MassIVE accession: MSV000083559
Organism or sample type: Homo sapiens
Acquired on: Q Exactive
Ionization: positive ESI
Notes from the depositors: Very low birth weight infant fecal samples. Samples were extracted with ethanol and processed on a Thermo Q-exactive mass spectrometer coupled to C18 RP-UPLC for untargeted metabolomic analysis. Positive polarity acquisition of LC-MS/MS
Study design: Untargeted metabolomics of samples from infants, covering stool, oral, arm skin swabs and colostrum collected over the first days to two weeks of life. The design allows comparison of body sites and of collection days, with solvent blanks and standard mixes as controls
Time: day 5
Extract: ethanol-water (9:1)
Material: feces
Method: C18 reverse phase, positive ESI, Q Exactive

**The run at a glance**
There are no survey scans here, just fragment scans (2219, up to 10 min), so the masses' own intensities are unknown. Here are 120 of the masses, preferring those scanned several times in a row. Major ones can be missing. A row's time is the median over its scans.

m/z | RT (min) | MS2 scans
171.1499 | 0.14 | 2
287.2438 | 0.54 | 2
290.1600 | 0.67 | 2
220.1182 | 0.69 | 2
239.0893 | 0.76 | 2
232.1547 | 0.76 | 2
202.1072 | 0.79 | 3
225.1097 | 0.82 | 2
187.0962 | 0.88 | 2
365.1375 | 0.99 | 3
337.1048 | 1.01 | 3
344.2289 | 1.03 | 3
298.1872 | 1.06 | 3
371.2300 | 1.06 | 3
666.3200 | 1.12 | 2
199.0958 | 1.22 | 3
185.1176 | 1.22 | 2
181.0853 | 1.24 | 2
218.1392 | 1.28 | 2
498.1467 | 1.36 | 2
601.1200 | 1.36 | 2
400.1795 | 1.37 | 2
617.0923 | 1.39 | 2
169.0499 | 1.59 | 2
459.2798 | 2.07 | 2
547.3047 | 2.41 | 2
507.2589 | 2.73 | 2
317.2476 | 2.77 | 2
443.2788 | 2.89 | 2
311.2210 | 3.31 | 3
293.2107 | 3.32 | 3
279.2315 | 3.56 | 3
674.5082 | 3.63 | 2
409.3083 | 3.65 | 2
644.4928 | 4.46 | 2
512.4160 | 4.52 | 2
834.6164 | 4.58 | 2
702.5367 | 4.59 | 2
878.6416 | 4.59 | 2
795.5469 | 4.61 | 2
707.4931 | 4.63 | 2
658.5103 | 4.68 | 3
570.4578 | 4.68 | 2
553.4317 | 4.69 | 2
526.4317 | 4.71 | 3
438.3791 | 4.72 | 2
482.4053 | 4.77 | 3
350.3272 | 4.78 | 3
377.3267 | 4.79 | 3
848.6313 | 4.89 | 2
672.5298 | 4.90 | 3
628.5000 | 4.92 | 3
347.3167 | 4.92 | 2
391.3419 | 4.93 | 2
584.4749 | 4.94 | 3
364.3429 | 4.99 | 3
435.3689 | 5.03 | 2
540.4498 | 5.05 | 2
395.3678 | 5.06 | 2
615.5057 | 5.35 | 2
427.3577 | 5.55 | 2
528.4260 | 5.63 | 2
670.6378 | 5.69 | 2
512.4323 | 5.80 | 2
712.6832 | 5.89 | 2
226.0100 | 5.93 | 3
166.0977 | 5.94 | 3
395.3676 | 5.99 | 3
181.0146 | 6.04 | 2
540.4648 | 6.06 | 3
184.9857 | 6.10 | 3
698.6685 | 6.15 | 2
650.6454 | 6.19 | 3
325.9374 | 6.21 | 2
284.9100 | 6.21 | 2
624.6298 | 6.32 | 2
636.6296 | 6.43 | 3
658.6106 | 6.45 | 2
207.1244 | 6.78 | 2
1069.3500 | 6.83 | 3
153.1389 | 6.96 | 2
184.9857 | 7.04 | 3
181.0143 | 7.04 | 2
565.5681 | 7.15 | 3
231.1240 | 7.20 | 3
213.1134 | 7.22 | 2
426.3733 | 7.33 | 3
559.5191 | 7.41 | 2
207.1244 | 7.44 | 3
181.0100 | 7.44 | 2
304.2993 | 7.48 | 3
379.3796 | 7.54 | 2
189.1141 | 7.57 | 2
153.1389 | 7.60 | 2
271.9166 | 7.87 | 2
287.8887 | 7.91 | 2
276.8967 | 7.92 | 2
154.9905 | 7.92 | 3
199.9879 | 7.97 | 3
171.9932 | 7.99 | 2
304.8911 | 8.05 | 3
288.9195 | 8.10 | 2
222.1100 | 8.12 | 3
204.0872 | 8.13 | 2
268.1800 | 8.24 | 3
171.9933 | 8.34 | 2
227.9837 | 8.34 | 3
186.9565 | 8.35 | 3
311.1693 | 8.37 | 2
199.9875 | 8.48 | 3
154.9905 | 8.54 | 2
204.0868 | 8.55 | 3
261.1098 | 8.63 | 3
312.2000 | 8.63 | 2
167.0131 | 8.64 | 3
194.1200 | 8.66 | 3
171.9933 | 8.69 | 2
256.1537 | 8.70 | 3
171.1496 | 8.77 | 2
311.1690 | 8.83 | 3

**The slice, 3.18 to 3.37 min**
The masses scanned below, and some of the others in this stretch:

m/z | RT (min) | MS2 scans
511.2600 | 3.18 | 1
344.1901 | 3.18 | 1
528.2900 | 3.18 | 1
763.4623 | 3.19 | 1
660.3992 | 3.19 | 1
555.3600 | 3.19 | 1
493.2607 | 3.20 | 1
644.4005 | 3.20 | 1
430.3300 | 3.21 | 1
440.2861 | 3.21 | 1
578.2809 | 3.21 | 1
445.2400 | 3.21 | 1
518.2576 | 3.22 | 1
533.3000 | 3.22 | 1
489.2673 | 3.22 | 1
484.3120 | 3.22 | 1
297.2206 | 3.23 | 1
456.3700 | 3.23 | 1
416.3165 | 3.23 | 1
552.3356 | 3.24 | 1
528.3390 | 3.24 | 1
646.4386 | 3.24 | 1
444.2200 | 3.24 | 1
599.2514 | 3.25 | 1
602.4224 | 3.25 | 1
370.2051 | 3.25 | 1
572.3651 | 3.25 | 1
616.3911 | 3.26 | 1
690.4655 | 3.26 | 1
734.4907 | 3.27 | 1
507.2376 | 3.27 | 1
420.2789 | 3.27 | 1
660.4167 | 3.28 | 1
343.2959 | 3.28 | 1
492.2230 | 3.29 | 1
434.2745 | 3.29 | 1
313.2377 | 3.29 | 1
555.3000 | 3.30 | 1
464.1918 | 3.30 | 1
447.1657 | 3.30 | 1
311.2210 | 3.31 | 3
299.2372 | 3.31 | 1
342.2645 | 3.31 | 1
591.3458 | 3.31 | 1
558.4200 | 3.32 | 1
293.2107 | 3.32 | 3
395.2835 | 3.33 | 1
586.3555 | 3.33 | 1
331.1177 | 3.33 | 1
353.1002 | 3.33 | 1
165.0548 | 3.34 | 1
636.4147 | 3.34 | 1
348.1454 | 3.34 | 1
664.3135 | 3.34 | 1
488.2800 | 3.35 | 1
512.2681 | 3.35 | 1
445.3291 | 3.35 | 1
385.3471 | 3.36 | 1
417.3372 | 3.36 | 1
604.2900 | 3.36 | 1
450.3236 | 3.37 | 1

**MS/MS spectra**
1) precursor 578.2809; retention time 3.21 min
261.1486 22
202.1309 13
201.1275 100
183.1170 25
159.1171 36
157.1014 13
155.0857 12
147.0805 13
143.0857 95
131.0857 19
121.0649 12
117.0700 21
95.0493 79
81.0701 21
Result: C26H44NO13+; most likely C26H40O13 as [M+NH4]+. No structure assigned. Confidence 0.93.
Peaks: 81.0701 C6H9+ | 95.0493 C6H7O+ | 117.0700 C9H9+ | 121.0649 C8H9O+ | 131.0857 C10H11+ | 143.0857 C11H11+ | 147.0805 C10H11O+ | 155.0857 C12H11+ | 157.1014 C12H13+ | 159.1171 C12H15+ | 183.1170 C14H15+ | 201.1275 C14H17O+ | 261.1486 C16H21O3+

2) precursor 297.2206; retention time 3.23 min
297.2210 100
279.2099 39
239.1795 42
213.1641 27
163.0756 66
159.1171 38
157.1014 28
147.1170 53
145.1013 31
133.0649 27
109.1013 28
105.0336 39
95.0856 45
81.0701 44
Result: Tentative composition C21H29O+. Confidence 0.82.
Peaks: 81.0701 C6H9+ | 95.0856 C7H11+ | 105.0336 C7H5O+ | 109.1013 C8H13+ | 133.0649 C9H9O+ | 145.1013 C11H13+ | 147.1170 C11H15+ | 157.1014 C12H13+ | 159.1171 C12H15+ | 213.1641 C16H21+ (C5H8O lost) | 239.1795 C18H23+ (C3H6O lost) | 279.2099 C21H27+ (H2O lost) | 297.2210 precursor

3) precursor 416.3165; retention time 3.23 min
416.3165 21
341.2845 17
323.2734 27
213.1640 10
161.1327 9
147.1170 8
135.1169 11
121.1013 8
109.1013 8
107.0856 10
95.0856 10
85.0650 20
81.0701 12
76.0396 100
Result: The ion is C26H42NO3+. Confidence 1.00. Class: Steroids and steroid derivatives.
Peaks: 76.0396 C2H6NO2+ | 81.0701 C6H9+ | 85.0650 C5H9O+ | 95.0856 C7H11+ | 107.0856 C8H11+ | 109.1013 C8H13+ | 121.1013 C9H13+ | 135.1169 C10H15+ | 147.1170 C11H15+ | 161.1327 C12H17+ | 213.1640 C16H21+ | 323.2734 C24H35+ (C2H7NO3 lost) | 341.2845 C24H37O+ (C2H5NO2 lost) | 416.3165 precursor

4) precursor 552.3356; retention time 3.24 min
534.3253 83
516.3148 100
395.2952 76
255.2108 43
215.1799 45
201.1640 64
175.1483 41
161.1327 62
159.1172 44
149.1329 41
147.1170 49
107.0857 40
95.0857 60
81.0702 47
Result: Level 3: related to the [M+H]+ ion of Cys-UDCA, CC(CCC(=O)NC(CS)C(=O)O)C1CCC2C3C(O)CC4CC(O)CCC4(C)C3CCC12C, with +C3H4O (+56.0262 Da). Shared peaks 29, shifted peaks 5. So [M+H]+ of C30H49NO6S. The formula is firmer than the structure.
Peaks: 81.0702 C6H9+ | 95.0857 C7H11+ | 107.0857 C8H11+ | 147.1170 C11H15+ | 149.1329 C11H17+ | 159.1172 C12H15+ | 161.1327 C12H17+ | 175.1483 C13H19+ | 201.1640 C15H21+ | 215.1799 C16H23+ | 255.2108 C19H27+ | 395.2952 C27H39O2+ | 516.3148 C30H46NO4S+ (2 H2O lost)

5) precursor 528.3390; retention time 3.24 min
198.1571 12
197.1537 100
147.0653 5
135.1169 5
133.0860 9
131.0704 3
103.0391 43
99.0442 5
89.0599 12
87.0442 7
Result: C24H50NO11+; most likely C24H46O11 as [M+NH4]+. No structure assigned. Confidence 0.94.
Peaks: 87.0442 C4H7O2+ | 89.0599 C4H9O2+ | 99.0442 C5H7O2+ | 103.0391 C4H7O3+ | 133.0860 C6H13O3+ | 135.1169 C10H15+ | 147.0653 C6H11O4+ | 197.1537 C12H21O2+

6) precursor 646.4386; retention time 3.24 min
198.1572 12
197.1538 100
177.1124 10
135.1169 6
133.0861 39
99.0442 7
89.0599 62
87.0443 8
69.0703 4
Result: C30H64NO13+; most likely C30H60O13 as [M+NH4]+. No structure assigned. Confidence 0.97.
Possible structures for C30H60O13 [M+NH4]+ (probability): O=C(CCCCCCCCCO)OCCOCCOCCOCCOCCOCCOCCOCCOCCOCCO (in silico): 0.12 | something else: 0.88
Peaks: 87.0443 C4H7O2+ | 89.0599 C4H9O2+ | 99.0442 C5H7O2+ | 133.0861 C6H13O3+ | 135.1169 C10H15+ | 177.1124 C8H17O4+ | 197.1538 C12H21O2+

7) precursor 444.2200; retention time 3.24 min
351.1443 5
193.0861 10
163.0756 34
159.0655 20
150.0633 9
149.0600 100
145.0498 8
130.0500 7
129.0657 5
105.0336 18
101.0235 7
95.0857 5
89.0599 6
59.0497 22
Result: C21H34NO9+; most likely C21H30O9 as [M+NH4]+. No structure assigned. Confidence 0.95. Class: Benzene and substituted derivatives.
Peaks: 59.0497 C3H7O+ | 89.0599 C4H9O2+ | 95.0857 C7H11+ | 101.0235 C4H5O3+ | 105.0336 C7H5O+ | 145.0498 C6H9O4+ | 149.0600 C9H9O2+ | 159.0655 C7H11O4+ | 163.0756 C10H11O2+ | 193.0861 C11H13O3+ | 351.1443 C18H23O7+

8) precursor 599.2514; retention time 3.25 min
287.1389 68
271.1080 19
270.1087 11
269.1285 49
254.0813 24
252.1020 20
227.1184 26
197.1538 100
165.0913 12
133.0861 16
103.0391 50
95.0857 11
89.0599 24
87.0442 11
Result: C33H35N4O7+; most likely C33H34N4O7 as [M+H]+. No structure assigned. Confidence 0.76. Class: Tetrapyrroles and derivatives.
Possible structures for C33H34N4O7 [M+H]+ (probability): C=CC1=C(C)C(=Cc2[nH]c(C(=O)c3[nH]c(C=C4NC(=O)C(C)=C4C=C)c(C)c3CCC(=O)O)c(CCC(=O)O)c2C)NC1=O: 0.48 | something else: 0.52
Peaks: 87.0442 C4H7O2+ | 95.0857 C7H11+ | 103.0391 C4H7O3+ | 165.0913 C10H13O2+ | 197.1538 C12H21O2+ | 227.1184 C14H15N2O+ | 252.1020 C16H14NO2+ | 254.0813 C15H12NO3+ | 269.1285 C16H17N2O2+ | 270.1087 C11H16N3O5+ | 271.1080 C15H15N2O3+ | 287.1389 C16H19N2O3+

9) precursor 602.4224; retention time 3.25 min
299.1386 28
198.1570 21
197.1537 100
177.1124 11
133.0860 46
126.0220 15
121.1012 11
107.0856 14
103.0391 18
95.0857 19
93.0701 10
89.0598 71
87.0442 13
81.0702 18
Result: By mass alone: 121.1012 C9H13+, 107.0856 C8H11+, 103.0391 C4H7O3+, 95.0857 C7H11+, 93.0701 C7H9+, 89.0598 C4H9O2+, 87.0442 C4H7O2+, 81.0702 C6H9+. Possible markers: 89.0598 (polyethylene glycol unit).

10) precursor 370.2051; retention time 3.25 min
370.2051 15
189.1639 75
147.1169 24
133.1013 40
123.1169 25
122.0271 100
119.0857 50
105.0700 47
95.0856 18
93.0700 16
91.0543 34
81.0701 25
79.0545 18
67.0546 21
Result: C19H32NO4S+; most likely C19H31NO4S as [M+H]+. No structure assigned. Confidence 0.92.
Possible structures for C19H31NO4S [M+H]+ (probability): CCCCCCCC=CC=CC=CC(CC(=O)O)SCC(N)C(=O)O (in silico): 0.14 | something else: 0.86
Peaks: 67.0546 C5H7+ | 79.0545 C6H7+ | 81.0701 C6H9+ | 91.0543 C7H7+ | 93.0700 C7H9+ | 95.0856 C7H11+ | 105.0700 C8H9+ | 119.0857 C9H11+ | 122.0271 C3H8NO2S+ | 123.1169 C9H15+ | 133.1013 C10H13+ | 147.1169 C11H15+ | 189.1639 C14H21+ | 370.2051 precursor

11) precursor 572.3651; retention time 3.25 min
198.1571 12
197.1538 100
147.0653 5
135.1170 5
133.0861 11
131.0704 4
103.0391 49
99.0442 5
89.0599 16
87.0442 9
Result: C26H54NO12+; most likely C26H50O12 as [M+NH4]+. No structure assigned. Confidence 0.99.
Peaks: 87.0442 C4H7O2+ | 89.0599 C4H9O2+ | 99.0442 C5H7O2+ | 103.0391 C4H7O3+ | 133.0861 C6H13O3+ | 135.1170 C10H15+ | 147.0653 C6H11O4+ | 197.1538 C12H21O2+

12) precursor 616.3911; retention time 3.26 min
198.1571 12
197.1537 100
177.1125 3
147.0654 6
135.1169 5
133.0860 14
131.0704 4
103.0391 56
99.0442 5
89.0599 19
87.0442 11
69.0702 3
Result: C28H58NO13+; most likely C28H54O13 as [M+NH4]+. No structure assigned. Confidence 0.98.
Peaks: 87.0442 C4H7O2+ | 89.0599 C4H9O2+ | 99.0442 C5H7O2+ | 103.0391 C4H7O3+ | 131.0704 C6H11O3+ | 133.0860 C6H13O3+ | 135.1169 C10H15+ | 147.0654 C6H11O4+ | 197.1537 C12H21O2+

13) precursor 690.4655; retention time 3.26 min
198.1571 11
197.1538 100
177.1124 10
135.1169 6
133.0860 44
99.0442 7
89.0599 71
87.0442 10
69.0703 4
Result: C32H68NO14+; most likely C32H64O14 as [M+NH4]+. No structure assigned. Confidence 0.79.
Possible structures for C32H64O14 [M+NH4]+ (probability): O=C(CCCCCCCCCO)OCCOCCOCCOCCOCCOCCOCCOCCOCCOCCOCCO (in silico): 0.11 | something else: 0.89
Peaks: 69.0703 C5H9+ | 87.0442 C4H7O2+ | 89.0599 C4H9O2+ | 99.0442 C5H7O2+ | 133.0860 C6H13O3+ | 135.1169 C10H15+ | 177.1124 C8H17O4+ | 197.1538 C12H21O2+

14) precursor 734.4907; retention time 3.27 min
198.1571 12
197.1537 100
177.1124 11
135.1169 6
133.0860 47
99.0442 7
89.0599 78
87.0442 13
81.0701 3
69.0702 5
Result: By mass alone: 135.1169 C10H15+, 89.0599 C4H9O2+, 87.0442 C4H7O2+. Possible markers: 89.0599 (polyethylene glycol unit). Tentative formulas, best first: C34H72NO15+, score 0.09.

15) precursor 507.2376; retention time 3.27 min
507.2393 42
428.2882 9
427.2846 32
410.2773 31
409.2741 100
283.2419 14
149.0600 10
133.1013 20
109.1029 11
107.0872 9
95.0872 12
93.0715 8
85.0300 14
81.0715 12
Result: By mass alone: 133.1013 C10H13+.

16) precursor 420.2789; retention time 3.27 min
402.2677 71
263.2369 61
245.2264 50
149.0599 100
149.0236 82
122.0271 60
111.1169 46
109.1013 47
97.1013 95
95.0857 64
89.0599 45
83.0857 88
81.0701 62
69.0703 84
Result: C21H42NO5S+; most likely C21H41NO5S as [M+H]+. No structure assigned. Confidence 0.96.
Peaks: 69.0703 C5H9+ | 81.0701 C6H9+ | 83.0857 C6H11+ | 95.0857 C7H11+ | 97.1013 C7H13+ | 109.1013 C8H13+ | 111.1169 C8H15+ | 122.0271 C3H8NO2S+ | 149.0236 C8H5O3+ | 149.0599 C9H9O2+ | 245.2264 C18H29+ | 263.2369 C18H31O+ | 402.2677 C21H40NO4S+ (H2O lost)

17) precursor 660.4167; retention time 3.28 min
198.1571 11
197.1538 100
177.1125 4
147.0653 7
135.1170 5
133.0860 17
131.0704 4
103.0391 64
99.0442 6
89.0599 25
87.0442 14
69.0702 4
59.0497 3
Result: C30H62NO14+; most likely C30H58O14 as [M+NH4]+. No structure assigned. Confidence 0.99.
Peaks: 69.0702 C5H9+ | 87.0442 C4H7O2+ | 89.0599 C4H9O2+ | 99.0442 C5H7O2+ | 103.0391 C4H7O3+ | 131.0704 C6H11O3+ | 133.0860 C6H13O3+ | 135.1170 C10H15+ | 147.0653 C6H11O4+ | 177.1125 C8H17O4+ | 197.1538 C12H21O2+

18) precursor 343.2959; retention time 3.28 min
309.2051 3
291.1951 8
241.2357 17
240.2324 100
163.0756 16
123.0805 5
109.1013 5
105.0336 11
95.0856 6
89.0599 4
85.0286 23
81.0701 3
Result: Lauramidopropyl betaine, CCCCCCCCCCCC(=O)NCCC[N+](C)(C)CC(=O)[O-] or a close isomer (C19H39N2O3, [M]+). Confidence 0.93. Class: Carboxylic acids and derivatives.
Peaks: 85.0286 C4H5O2+ | 95.0856 C7H11+ | 105.0336 C7H5O+ | 109.1013 C8H13+ | 123.0805 C8H11O+ | 163.0756 C10H11O2+ | 240.2324 C15H30NO+

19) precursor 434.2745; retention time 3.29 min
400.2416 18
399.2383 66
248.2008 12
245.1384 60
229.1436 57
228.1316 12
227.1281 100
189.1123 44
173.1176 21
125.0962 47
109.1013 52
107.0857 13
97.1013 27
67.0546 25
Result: C21H40NO8+; most likely C21H36O8 as [M+NH4]+. No structure assigned. Confidence 0.98.
Peaks: 67.0546 C5H7+ | 97.1013 C7H13+ | 107.0857 C8H11+ | 109.1013 C8H13+ | 125.0962 C8H13O+ | 173.1176 C9H17O3+ | 189.1123 C9H17O4+ | 227.1281 C12H19O4+ | 229.1436 C12H21O4+ | 245.1384 C12H21O5+ | 399.2383 C21H35O7+ (H2O + NH3 lost)

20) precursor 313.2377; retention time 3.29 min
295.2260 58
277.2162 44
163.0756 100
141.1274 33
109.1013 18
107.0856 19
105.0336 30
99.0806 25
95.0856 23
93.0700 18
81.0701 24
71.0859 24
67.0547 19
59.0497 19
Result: C18H33O4+; most likely C18H32O4 as [M+H]+. No structure assigned. Confidence 0.78.
Peaks: 59.0497 C3H7O+ | 67.0547 C5H7+ | 71.0859 C5H11+ | 81.0701 C6H9+ | 93.0700 C7H9+ | 95.0856 C7H11+ | 99.0806 C6H11O+ | 105.0336 C7H5O+ | 107.0856 C8H11+ | 109.1013 C8H13+ | 141.1274 C9H17O+ | 163.0756 C10H11O2+ | 277.2162 C18H29O2+ (2 H2O lost) | 295.2260 C18H31O3+ (H2O lost)

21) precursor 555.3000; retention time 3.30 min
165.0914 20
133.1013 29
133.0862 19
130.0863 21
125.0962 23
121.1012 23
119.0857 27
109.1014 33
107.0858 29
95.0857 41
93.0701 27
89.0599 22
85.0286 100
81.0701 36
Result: By mass alone: 133.1013 C10H13+, 121.1012 C9H13+, 119.0857 C9H11+, 109.1014 C8H13+, 107.0858 C8H11+, 95.0857 C7H11+, 93.0701 C7H9+, 89.0599 C4H9O2+, 85.0286 C4H5O2+, 81.0701 C6H9+. Possible markers: 89.0599 (polyethylene glycol unit).

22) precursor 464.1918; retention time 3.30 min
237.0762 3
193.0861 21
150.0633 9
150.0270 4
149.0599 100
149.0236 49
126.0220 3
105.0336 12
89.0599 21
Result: C23H30NO9+; most likely C23H26O9 as [M+NH4]+. No structure assigned. Confidence 0.99. Class: Benzene and substituted derivatives.
Possible structures for C23H26O9 [M+NH4]+ (probability): O=C(OCCOCCOC(=O)c1ccccc1C(=O)OCCOCCO)c1ccccc1 (in silico): 0.23 | something else: 0.77
Peaks: 89.0599 C4H9O2+ | 105.0336 C7H5O+ | 149.0236 C8H5O3+ | 149.0599 C9H9O2+ | 193.0861 C11H13O3+

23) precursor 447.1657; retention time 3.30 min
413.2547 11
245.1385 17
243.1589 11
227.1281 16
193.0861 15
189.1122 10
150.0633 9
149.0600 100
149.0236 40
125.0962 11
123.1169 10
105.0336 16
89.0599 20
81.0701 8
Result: Elutes with scan 22, and the two masses fit one molecule, C23H26O9, as [M+NH4]+ there and [M+H]+ here. The ion is then C23H27O9+.
Peaks: 81.0701 C6H9+ | 89.0599 C4H9O2+ | 105.0336 C7H5O+ | 123.1169 C9H15+ | 125.0962 C8H13O+ | 149.0236 C8H5O3+ | 149.0600 C9H9O2+ | 189.1122 C9H17O4+ | 193.0861 C11H13O3+ | 227.1281 C12H19O4+ | 245.1385 C12H21O5+

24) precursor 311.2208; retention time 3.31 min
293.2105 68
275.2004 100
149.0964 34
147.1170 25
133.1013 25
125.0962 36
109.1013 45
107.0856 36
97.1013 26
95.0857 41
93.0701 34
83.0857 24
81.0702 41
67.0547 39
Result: The ion is C18H31O4+. Confidence 1.00. Class: Fatty Acyls.
Peaks: 67.0547 C5H7+ | 81.0702 C6H9+ | 83.0857 C6H11+ | 93.0701 C7H9+ | 95.0857 C7H11+ | 97.1013 C7H13+ | 107.0856 C8H11+ | 109.1013 C8H13+ | 125.0962 C8H13O+ | 133.1013 C10H13+ | 147.1170 C11H15+ | 149.0964 C10H13O+ | 275.2004 C18H27O2+ (2 H2O lost) | 293.2105 C18H29O3+ (H2O lost)

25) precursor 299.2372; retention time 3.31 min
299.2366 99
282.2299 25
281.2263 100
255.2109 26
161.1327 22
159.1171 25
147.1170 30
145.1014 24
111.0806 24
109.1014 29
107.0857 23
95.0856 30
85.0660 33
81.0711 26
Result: The ion is C21H31O+. Confidence 1.00. Class: Steroids and steroid derivatives.
Possible structures (probability): 5beta-pregnan-3,20-dione, CC(=O)C1CCC2C3CCC4CC(=O)CCC4(C)C3CCC12C as [M+H-H2O]+: 0.24 | C=CC1CCC2(C)C(=CCC3C4CCC(=O)C4(C)CCC32)C1 as [M+H]+: 0.08 | something else: 0.68
Peaks: 95.0856 C7H11+ | 107.0857 C8H11+ | 109.1014 C8H13+ | 111.0806 C7H11O+ | 145.1014 C11H13+ | 147.1170 C11H15+ | 159.1171 C12H15+ | 161.1327 C12H17+ | 255.2109 C19H27+ (C2H4O lost) | 281.2263 C21H29+ (H2O lost) | 299.2366 precursor

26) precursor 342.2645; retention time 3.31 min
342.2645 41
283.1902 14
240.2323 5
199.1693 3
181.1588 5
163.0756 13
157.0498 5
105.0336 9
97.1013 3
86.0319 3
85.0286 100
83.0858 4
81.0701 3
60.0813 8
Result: Fragments are those of a acylcarnitine. Mass fits CAR 12:1, C19H35NO4, as [M+H]+. Double-bond position and branching are not determined.
Peaks: 60.0813 C3H10N+ | 85.0286 C4H5O2+ | 105.0336 C7H5O+ | 157.0498 C7H9O4+ | 163.0756 C10H11O2+ | 181.1588 C12H21O+ | 240.2323 C15H30NO+ | 283.1902 C16H27O4+ (C3H9N lost) | 342.2645 precursor

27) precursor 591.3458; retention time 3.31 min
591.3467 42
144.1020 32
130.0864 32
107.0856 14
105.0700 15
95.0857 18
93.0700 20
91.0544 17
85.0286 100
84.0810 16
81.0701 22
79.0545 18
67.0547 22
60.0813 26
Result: By mass alone: 107.0856 C8H11+, 105.0700 C8H9+, 95.0857 C7H11+, 93.0700 C7H9+, 91.0544 C7H7+, 85.0286 C4H5O2+, 84.0810 C5H10N+, 81.0701 C6H9+, 79.0545 C6H7+, 67.0547 C5H7+, 60.0813 C3H10N+. Possible markers: 91.0544 (benzyl or tropylium), 85.0286 (the acylcarnitine marker), 84.0810 (lysine or pipecolate immonium).

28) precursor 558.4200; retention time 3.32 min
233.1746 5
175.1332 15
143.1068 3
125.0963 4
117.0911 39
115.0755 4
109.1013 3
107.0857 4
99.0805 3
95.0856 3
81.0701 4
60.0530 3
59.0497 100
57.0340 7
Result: Best structure, with high confidence: PPG (9), CC(O)COC(C)COC(C)COC(C)COC(C)COC(C)COC(C)COC(C)COC(C)CO (C27H56O10, [M+NH4]+). Confidence 0.91. Class: Organooxygen compounds.
Possible structures for C27H56O10 [M+NH4]+ (probability): PPG (9), CC(O)COC(C)COC(C)COC(C)COC(C)COC(C)COC(C)COC(C)COC(C)CO: 0.91 | something else: 0.09
Peaks: 57.0340 C3H5O+ | 59.0497 C3H7O+ | 115.0755 C6H11O2+ | 117.0911 C6H13O2+ | 175.1332 C9H19O3+ | 233.1746 C12H25O4+

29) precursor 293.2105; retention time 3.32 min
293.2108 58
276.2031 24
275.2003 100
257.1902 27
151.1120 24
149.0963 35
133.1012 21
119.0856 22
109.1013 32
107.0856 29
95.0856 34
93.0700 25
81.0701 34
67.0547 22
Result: The ion is C18H29O3+. Confidence 1.00. Class: Fatty Acyls.
Peaks: 67.0547 C5H7+ | 81.0701 C6H9+ | 93.0700 C7H9+ | 95.0856 C7H11+ | 107.0856 C8H11+ | 109.1013 C8H13+ | 119.0856 C9H11+ | 133.1012 C10H13+ | 149.0963 C10H13O+ | 151.1120 C10H15O+ | 257.1902 C18H25O+ (2 H2O lost) | 275.2003 C18H27O2+ (H2O lost) | 293.2108 precursor

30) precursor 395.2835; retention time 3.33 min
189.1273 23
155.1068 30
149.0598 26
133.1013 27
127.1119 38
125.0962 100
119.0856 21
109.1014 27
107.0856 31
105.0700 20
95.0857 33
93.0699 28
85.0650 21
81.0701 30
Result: By mass alone: 133.1013 C10H13+, 119.0856 C9H11+, 109.1014 C8H13+, 107.0856 C8H11+, 105.0700 C8H9+, 95.0857 C7H11+, 93.0699 C7H9+, 81.0701 C6H9+. Tentative formulas, best first: C20H43O5S+, score 0.35.

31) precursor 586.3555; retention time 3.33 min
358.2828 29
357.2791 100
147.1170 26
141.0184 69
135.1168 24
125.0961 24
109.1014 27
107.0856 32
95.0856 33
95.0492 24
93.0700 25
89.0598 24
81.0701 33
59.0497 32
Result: By mass alone: 147.1170 C11H15+, 135.1168 C10H15+, 109.1014 C8H13+, 107.0856 C8H11+, 95.0856 C7H11+, 93.0700 C7H9+, 89.0598 C4H9O2+, 81.0701 C6H9+, 59.0497 C3H7O+. Possible markers: 89.0598 (polyethylene glycol unit).

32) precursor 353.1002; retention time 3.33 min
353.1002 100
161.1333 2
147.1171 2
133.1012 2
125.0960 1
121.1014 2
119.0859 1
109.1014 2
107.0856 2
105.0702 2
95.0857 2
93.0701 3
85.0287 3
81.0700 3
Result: Tentative composition C18H18NaO6+. Confidence 0.69.
Peaks: 81.0700 C6H9+ | 85.0287 C4H5O2+ | 93.0701 C7H9+ | 95.0857 C7H11+ | 105.0702 C8H9+ | 107.0856 C8H11+ | 109.1014 C8H13+ | 119.0859 C9H11+ | 121.1014 C9H13+ | 125.0960 C8H13O+ | 133.1012 C10H13+ | 147.1171 C11H15+ | 353.1002 precursor

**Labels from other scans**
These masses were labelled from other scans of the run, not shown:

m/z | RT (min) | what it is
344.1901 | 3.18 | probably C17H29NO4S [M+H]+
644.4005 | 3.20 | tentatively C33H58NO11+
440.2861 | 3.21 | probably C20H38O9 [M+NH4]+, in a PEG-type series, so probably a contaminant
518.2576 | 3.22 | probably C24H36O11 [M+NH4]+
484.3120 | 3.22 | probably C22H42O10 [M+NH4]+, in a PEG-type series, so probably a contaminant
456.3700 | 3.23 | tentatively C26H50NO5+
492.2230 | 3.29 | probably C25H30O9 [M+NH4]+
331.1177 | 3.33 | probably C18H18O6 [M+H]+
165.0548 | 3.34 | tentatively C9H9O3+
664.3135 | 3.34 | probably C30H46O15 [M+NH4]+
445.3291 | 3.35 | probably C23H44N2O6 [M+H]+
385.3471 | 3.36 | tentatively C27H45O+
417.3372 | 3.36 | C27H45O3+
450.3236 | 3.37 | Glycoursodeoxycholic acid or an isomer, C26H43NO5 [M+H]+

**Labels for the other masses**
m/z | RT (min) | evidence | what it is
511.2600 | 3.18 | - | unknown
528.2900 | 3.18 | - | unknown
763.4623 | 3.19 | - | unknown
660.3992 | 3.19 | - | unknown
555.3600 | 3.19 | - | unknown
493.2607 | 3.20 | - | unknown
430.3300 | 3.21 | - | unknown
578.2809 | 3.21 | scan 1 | probably C26H40O13 [M+NH4]+
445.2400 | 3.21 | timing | probably [M+Na]+ of the molecule that gives 440.2861 (C20H38O9), in a PEG-type series, so probably a contaminant
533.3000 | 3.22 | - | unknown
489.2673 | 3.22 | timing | probably [M+Na]+ of the molecule that gives 484.3120 (C22H42O10), in a PEG-type series, so probably a contaminant
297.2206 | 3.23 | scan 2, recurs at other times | tentatively C21H29O+ (perhaps background, or a peak's tail)
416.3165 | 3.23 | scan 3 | C26H42NO3+
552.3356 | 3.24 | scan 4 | probably C30H49NO6S [M+H]+
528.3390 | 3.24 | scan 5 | probably C24H46O11 [M+NH4]+, in a PEG-type series, so probably a contaminant
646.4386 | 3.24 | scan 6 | probably C30H60O13 [M+NH4]+
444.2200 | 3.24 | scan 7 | probably C21H30O9 [M+NH4]+
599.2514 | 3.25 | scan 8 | probably C33H34N4O7 [M+H]+
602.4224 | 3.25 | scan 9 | unknown
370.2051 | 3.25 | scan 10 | probably C19H31NO4S [M+H]+
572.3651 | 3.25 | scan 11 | probably C26H50O12 [M+NH4]+, in a PEG-type series, so probably a contaminant
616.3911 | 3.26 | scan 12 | probably C28H54O13 [M+NH4]+, in a PEG-type series, so probably a contaminant
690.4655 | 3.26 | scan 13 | probably C32H64O14 [M+NH4]+
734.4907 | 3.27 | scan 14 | unknown
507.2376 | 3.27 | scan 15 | unknown
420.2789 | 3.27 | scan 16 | probably C21H41NO5S [M+H]+
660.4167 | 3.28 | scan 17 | probably C30H58O14 [M+NH4]+, in a PEG-type series, so probably a contaminant
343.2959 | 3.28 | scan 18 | Lauramidopropyl betaine or an isomer, C19H39N2O3 [M]+, usually a lab contaminant
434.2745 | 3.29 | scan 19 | probably C21H36O8 [M+NH4]+
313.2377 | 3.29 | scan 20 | probably C18H32O4 [M+H]+
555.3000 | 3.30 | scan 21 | unknown
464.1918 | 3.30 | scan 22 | probably C23H26O9 [M+NH4]+
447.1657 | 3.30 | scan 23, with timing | probably [M+H]+ of the molecule that gives 464.1918 (C23H26O9)
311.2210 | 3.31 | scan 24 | C18H31O4+
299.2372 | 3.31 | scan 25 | C21H31O+
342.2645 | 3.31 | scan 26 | CAR 12:1, C19H35NO4 [M+H]+
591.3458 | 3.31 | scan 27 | unknown
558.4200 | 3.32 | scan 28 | PPG (9), C27H56O10 [M+NH4]+, usually a lab contaminant
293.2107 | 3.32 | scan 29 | C18H29O3+
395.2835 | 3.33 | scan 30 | unknown
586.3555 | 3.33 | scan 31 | unknown
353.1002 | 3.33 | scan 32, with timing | probably [M+Na]+ of the molecule that gives 331.1177 (C18H18O6)
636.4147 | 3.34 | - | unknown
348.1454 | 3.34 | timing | probably [M+NH4]+ of the molecule that gives 331.1177 (C18H18O6)
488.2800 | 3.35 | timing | probably [M+K]+ of the molecule that gives 450.3236 (Glycoursodeoxycholic acid or an isomer)
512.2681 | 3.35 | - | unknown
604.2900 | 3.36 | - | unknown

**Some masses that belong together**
- At 3.21 min, 2 masses probably come from one molecule, C20H38O9, in a PEG-type series, so probably a contaminant: 440.2861 [M+NH4]+ and 445.2400 [M+Na]+.
- At 3.22 min, 2 masses probably come from one molecule, C22H42O10, in a PEG-type series, so probably a contaminant: 484.3120 [M+NH4]+ and 489.2673 [M+Na]+.
- At 3.30 min, 2 masses probably come from one molecule, C23H26O9: 464.1918 [M+NH4]+ and 447.1657 [M+H]+.
- At 3.33 min, 3 masses probably come from one molecule, C18H18O6: 331.1177 [M+H]+, 353.1002 [M+Na]+ and 348.1454 [M+NH4]+.
- At 3.37 min, 2 masses probably come from one molecule, Glycoursodeoxycholic acid or an isomer (C26H43NO5): 450.3236 [M+H]+ and 488.2800 [M+K]+.